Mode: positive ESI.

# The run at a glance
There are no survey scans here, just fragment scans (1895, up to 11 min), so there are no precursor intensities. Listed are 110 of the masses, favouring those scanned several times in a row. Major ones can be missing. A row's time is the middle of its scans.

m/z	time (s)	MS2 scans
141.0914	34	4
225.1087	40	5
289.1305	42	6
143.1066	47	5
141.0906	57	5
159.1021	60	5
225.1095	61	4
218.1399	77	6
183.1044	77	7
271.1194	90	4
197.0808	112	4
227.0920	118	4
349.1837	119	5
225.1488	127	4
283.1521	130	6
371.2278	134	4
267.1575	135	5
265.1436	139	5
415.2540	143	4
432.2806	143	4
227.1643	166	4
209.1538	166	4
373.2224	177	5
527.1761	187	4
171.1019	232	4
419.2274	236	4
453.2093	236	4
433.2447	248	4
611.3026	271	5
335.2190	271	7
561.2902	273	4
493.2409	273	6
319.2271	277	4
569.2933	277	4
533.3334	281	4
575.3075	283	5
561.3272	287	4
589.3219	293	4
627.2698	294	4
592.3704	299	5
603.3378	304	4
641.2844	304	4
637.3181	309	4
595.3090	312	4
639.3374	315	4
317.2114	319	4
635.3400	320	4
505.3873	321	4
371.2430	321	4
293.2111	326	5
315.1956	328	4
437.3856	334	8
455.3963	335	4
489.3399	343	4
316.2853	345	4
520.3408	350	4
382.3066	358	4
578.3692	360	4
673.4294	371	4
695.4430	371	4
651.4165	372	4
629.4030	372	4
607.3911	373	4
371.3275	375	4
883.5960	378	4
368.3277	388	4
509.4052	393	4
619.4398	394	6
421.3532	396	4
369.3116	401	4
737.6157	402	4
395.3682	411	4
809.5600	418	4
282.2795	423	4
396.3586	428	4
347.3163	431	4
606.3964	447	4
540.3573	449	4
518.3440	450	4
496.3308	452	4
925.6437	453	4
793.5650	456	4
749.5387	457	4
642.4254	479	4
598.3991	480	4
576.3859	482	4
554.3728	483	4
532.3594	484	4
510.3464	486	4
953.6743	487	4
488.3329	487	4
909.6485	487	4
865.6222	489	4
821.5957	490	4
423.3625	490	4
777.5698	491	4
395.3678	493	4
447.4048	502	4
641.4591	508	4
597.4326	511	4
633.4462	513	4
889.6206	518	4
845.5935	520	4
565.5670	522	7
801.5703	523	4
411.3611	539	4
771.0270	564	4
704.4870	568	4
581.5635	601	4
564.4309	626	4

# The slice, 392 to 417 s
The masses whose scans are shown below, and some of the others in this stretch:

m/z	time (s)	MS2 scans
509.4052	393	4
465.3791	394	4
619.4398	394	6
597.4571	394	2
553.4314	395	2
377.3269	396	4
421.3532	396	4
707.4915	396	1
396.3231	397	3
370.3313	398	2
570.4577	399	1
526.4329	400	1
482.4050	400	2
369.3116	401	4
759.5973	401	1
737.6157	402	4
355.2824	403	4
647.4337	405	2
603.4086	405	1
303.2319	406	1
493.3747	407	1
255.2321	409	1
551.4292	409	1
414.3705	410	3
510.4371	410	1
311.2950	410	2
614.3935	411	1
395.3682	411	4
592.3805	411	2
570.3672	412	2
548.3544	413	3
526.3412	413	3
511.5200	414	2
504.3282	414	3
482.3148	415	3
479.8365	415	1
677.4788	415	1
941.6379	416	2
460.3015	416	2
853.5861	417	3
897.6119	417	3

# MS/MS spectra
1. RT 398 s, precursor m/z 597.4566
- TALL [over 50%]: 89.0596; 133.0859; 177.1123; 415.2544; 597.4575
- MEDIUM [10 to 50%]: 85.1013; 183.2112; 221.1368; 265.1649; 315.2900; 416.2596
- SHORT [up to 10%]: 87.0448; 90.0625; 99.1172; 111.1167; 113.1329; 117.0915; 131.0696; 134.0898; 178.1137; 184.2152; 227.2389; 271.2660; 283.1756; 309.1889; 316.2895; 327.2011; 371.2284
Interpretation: Ion C31H65O10+, likely [M+H]+ of C31H64O10; structure open. Class: Organooxygen compounds.
Fragment ions: 85.1013 C6H13+ | 87.0448 C4H7O2+ | 89.0596 C4H9O2+ | 99.1172 C7H15+ | 111.1167 C8H15+ | 113.1329 C8H17+ | 117.0915 C6H13O2+ | 131.0696 C6H11O3+ | 183.2112 C13H27+ | 265.1649 C12H25O6+ | 283.1756 C12H27O7+ | 315.2900 C19H39O3+ | 327.2011 C14H31O8+ | 371.2284 C16H35O9+ | 415.2544 C18H39O10+ | 597.4575 C31H65O10+ (precursor)
Structure candidates for C31H64O10 [M+H]+, most likely first: CCCCCCCCCCCCCOCCOCCOCCOCCOCCOCCOCCOCCOCCO: 0.35 | CCCCCCCCCCC(C)COCCOCCOCCOCCOCCOCCOCCOCCOCCO: 0.04 | CC(C)CCCCCCCCCCOCCOCCOCCOCCOCCOCCOCCOCCOCCO: 0.04 | CCCCCCCC(CCCCC)OCCOCCOCCOCCOCCOCCOCCOCCOCCO: 0.03 | other: 0.54

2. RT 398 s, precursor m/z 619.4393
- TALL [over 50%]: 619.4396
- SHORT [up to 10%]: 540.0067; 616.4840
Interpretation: Elutes with scan 1, and together they fit one molecule, C31H64O10, as [M+H]+ there and [M+Na]+ here. That would make the ion C31H64NaO10+.

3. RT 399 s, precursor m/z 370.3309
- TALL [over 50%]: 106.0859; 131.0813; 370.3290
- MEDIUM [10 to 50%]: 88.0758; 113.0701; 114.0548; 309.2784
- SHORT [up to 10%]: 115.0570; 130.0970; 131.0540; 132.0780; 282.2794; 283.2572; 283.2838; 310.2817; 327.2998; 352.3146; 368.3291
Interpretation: By mass alone: 131.0813 C5H11N2O2+, 130.0970 C5H12N3O+, 114.0548 C5H8NO2+, 113.0701 C5H9N2O+, 106.0859 C4H12NO2+, 88.0758 C4H10NO+. Formula: undetermined. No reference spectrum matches.

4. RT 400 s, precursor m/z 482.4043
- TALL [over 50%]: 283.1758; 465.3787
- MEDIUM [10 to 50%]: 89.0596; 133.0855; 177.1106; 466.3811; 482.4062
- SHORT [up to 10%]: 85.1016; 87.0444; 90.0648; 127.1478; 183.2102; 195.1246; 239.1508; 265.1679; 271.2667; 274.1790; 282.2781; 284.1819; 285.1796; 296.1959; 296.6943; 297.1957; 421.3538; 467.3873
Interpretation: Ion C25H56NO7+, likely [M+NH4]+ of C25H52O7; structure open. Class: Organooxygen compounds.
Fragment ions: 85.1016 C6H13+ | 283.1758 C12H27O7+ | 421.3538 C23H49O6+ loss of C2H7NO | 465.3787 C25H53O7+ loss of NH3 | 482.4062 C25H56NO7+ (precursor)
Structure candidates for C25H52O7 [M+NH4]+, most likely first: CCCCCCCCCCCCCOCCOCCOCCOCCOCCOCCO: 0.33 | CC(C)CCCCCCCCCCOCCOCCOCCOCCOCCOCCO: 0.15 | other: 0.52

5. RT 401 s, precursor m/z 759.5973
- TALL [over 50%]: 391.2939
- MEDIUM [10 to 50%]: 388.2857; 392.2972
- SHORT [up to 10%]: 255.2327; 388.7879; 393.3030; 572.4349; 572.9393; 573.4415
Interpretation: Ion formula probably C42H80N4NaO6+. Another ion of the same compound would help confirm this.
Fragment ions: 388.2857 C24H38NO3+

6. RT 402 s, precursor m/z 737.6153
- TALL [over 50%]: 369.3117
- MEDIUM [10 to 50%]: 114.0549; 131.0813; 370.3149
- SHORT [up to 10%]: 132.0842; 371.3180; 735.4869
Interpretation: Ion formula probably C42H81N4O6+.
Fragment ions: 114.0549 C5H8NO2+ | 131.0813 C5H11N2O2+ | 369.3117 C21H41N2O3+

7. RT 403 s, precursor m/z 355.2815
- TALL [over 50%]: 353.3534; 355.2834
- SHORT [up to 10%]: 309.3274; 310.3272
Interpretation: Ion formula C19H40NaO4+; adduct and structure open. Another ion of the same compound would help confirm this.

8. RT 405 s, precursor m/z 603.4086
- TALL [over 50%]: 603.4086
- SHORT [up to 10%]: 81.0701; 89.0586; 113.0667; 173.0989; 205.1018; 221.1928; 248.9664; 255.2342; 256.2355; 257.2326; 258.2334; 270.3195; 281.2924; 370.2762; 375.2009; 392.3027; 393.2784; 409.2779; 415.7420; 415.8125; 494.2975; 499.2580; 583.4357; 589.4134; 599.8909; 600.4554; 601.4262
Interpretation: Ion formula probably C30H60NaO10+. Another ion of the same compound would help confirm this.

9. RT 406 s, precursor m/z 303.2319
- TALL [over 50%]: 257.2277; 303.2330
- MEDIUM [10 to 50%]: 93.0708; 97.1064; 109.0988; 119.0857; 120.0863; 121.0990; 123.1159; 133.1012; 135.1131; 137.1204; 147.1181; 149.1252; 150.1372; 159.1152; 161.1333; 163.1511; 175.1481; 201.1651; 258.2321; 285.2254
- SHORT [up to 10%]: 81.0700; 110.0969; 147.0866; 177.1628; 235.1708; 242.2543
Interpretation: Ion formula C20H31O2+; adduct and structure open.

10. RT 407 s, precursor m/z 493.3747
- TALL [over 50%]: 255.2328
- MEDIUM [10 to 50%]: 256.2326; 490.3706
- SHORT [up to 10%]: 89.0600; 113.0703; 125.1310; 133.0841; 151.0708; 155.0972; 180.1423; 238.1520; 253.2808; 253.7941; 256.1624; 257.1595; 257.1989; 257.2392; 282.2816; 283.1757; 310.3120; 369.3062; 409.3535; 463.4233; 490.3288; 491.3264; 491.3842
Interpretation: Ion formula probably C26H53O8+. A better scan would help confirm this.
Fragment ions: 89.0600 C4H9O2+ | 255.2328 C16H31O2+
Structure candidates for C26H52O8 [M+H]+, most likely first: CCCCCCCCCCCCCC(=O)OCCOCCOCCOCCOCCOCCO: 0.15 | other: 0.85

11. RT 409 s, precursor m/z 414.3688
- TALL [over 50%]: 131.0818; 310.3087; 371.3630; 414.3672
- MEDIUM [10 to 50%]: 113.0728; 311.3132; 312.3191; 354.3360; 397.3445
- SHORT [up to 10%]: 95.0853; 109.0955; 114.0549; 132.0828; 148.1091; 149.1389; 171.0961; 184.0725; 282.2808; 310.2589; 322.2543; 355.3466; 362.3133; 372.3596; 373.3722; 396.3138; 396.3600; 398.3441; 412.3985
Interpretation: Ion formula C23H48N3O3+; adduct and structure open. A better scan would help confirm this.
Fragment ions: 114.0549 C5H8NO2+ | 131.0818 C5H11N2O2+ | 354.3360 C22H44NO2+ loss of CH4N2O | 371.3630 C22H47N2O2+ loss of HNCO | 414.3672 C23H48N3O3+ (precursor)
Structure candidates for C23H47N3O3 [M+H]+, most likely first: N-[2-[carbamoyl(2-hydroxyethyl)amino]ethyl]octadecanamide, CCCCCCCCCCCCCCCCCC(=O)NCCN(CCO)C(N)=O: 0.11 | other: 0.89

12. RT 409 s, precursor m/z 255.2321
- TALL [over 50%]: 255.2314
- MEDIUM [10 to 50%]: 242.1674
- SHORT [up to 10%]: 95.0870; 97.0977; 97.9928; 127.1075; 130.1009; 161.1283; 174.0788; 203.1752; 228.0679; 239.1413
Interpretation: Ion formula probably C16H31O2+. A better scan would help confirm this.

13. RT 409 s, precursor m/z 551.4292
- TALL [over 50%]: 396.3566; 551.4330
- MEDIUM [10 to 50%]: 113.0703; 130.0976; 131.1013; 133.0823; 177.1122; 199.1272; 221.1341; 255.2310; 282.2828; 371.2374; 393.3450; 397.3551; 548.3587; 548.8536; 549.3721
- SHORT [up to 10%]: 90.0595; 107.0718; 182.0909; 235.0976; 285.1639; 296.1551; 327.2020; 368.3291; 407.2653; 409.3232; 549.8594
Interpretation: By mass alone: 113.0703 C5H9N2O+. Formula: undetermined. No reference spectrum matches.

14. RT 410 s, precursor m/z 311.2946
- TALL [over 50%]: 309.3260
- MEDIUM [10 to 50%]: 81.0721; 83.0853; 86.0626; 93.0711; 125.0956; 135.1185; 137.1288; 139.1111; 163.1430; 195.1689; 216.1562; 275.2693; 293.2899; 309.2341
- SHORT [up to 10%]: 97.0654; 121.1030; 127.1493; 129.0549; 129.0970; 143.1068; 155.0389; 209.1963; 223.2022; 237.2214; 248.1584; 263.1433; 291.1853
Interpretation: Ion formula probably C20H39O2+. Much of the strong signal is not assigned to this ion.

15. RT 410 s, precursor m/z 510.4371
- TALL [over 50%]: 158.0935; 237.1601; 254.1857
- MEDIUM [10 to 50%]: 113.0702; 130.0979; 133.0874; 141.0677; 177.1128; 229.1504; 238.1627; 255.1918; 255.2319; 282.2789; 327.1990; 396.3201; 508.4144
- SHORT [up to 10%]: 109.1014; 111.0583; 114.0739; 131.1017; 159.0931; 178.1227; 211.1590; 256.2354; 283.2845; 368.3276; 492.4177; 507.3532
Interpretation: By mass alone: 113.0702 C5H9N2O+, 109.1014 C8H13+. Formula: undetermined. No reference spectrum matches.

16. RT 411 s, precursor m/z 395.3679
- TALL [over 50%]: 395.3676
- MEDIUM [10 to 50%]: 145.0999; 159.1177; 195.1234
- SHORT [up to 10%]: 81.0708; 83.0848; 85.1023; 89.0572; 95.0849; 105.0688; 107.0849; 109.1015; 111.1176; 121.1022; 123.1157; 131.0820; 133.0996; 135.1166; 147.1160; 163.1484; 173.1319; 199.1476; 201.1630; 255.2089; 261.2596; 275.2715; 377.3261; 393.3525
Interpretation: Ion formula C29H47+; adduct and structure open. A better scan would help confirm this.

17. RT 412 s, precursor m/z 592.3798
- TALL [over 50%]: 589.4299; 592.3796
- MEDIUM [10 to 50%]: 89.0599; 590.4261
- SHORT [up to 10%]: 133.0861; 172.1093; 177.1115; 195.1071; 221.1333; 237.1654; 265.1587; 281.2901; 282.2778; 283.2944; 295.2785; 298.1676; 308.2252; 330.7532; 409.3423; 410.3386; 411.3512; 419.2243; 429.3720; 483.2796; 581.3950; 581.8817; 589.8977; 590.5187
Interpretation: By mass alone: 89.0599 C4H9O2+. Formula: undetermined. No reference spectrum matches.

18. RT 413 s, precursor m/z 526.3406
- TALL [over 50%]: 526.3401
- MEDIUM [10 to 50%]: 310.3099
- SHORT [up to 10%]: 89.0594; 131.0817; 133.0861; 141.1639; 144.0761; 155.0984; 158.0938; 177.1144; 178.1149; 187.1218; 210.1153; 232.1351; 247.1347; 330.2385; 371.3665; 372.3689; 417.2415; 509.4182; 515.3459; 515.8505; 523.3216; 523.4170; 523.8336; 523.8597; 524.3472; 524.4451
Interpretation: By mass alone: 144.0761 C5H10N3O2+, 141.1639 C10H21+, 131.0817 C5H11N2O2+, 89.0594 C4H9O2+. Commonly read as 89.0594 (polyethylene glycol unit), though other structures fit. Formula: undetermined. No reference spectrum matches.

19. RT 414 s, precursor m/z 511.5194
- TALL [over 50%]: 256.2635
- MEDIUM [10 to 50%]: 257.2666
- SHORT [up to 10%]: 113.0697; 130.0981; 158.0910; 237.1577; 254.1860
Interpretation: The ion at 256.2635 would be the monomer if this is a proton-bound dimer. Tentative formulas, best first: C32H67N2O2+ 0.63. The first would be C32H66N2O2 as [M+H]+. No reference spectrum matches.

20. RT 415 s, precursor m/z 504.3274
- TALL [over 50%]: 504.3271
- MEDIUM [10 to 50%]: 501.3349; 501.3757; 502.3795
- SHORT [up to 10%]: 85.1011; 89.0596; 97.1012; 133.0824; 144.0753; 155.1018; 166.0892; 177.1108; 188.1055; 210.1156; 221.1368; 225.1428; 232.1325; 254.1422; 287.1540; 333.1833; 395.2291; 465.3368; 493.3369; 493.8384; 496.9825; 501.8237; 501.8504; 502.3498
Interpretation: By mass alone: 97.1012 C7H13+, 89.0596 C4H9O2+, 85.1011 C6H13+. Commonly read as 89.0596 (polyethylene glycol unit), though other structures fit. Formula: undetermined. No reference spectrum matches.

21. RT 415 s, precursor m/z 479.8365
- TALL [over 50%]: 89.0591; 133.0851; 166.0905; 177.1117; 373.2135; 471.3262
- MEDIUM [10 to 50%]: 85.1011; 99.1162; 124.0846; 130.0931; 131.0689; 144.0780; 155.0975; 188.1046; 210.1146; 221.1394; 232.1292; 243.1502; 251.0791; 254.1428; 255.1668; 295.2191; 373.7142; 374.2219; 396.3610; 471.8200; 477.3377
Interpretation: By mass alone: 99.1162 C7H15+, 89.0591 C4H9O2+, 85.1011 C6H13+. Commonly read as 89.0591 (polyethylene glycol unit), though other structures fit. Formula: undetermined. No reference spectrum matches.

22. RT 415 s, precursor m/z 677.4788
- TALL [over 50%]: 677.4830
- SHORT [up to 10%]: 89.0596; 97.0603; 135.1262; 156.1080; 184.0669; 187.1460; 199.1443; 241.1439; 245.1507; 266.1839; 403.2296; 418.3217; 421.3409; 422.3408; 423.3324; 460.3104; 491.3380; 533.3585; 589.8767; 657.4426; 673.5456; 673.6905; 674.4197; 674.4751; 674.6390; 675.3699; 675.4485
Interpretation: Ion formula C34H70NaO11+; adduct and structure open. Another ion of the same compound would help confirm this.

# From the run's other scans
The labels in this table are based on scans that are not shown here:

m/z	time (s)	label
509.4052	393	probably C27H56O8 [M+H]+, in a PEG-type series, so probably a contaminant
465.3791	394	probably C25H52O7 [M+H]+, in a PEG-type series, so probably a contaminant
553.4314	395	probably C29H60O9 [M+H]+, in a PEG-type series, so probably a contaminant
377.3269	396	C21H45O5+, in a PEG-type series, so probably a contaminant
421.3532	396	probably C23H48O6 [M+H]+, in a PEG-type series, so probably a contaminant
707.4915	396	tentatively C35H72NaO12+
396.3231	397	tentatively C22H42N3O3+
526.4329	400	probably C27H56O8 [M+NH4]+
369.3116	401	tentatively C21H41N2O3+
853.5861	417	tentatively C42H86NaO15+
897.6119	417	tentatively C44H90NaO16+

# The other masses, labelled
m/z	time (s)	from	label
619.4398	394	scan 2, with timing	probably [M+Na]+ of the molecule that gives 597.4571 (C31H64O10), in a PEG-type series, so probably a contaminant
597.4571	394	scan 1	probably C31H64O10 [M+H]+, in a PEG-type series, so probably a contaminant
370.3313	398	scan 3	not assigned
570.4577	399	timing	probably [M+NH4]+ of the molecule that gives 553.4314 (C29H60O9), in a PEG-type series, so probably a contaminant
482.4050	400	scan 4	probably C25H52O7 [M+NH4]+
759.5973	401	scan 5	tentatively C42H80N4NaO6+
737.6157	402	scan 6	tentatively C42H81N4O6+
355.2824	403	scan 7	probably C19H40NaO4+
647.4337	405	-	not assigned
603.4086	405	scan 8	tentatively C30H60NaO10+
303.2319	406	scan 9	probably C20H31O2+
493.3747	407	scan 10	tentatively C26H53O8+
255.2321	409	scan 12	tentatively C16H31O2+
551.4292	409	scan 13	not assigned
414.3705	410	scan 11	probably C23H48N3O3+
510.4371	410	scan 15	not assigned
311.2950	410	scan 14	tentatively C20H39O2+ (the spectrum may be mixed)
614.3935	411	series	probably an ethoxylated polymer, one of a series with steps of C2H4O
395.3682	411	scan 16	probably C29H47+
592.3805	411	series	probably an ethoxylated polymer, one of a series with steps of C2H4O
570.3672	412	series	probably an ethoxylated polymer, one of a series with steps of C2H4O
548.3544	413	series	probably an ethoxylated polymer, one of a series with steps of C2H4O
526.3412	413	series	probably an ethoxylated polymer, one of a series with steps of C2H4O
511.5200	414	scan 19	not assigned
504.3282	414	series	probably an ethoxylated polymer, one of a series with steps of C2H4O
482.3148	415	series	probably an ethoxylated polymer, one of a series with steps of C2H4O
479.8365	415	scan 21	not assigned
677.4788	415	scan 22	probably C34H70NaO11+
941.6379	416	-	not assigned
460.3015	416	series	probably an ethoxylated polymer, one of a series with steps of C2H4O

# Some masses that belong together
- At 394 s, 2 masses probably come from one molecule, C31H64O10, in a PEG-type series, so probably a contaminant: 597.4571 [M+H]+ and 619.4398 [M+Na]+.
- At 395 s, 2 masses probably come from one molecule, C29H60O9, in a PEG-type series, so probably a contaminant: 553.4314 [M+H]+ and 570.4577 [M+NH4]+.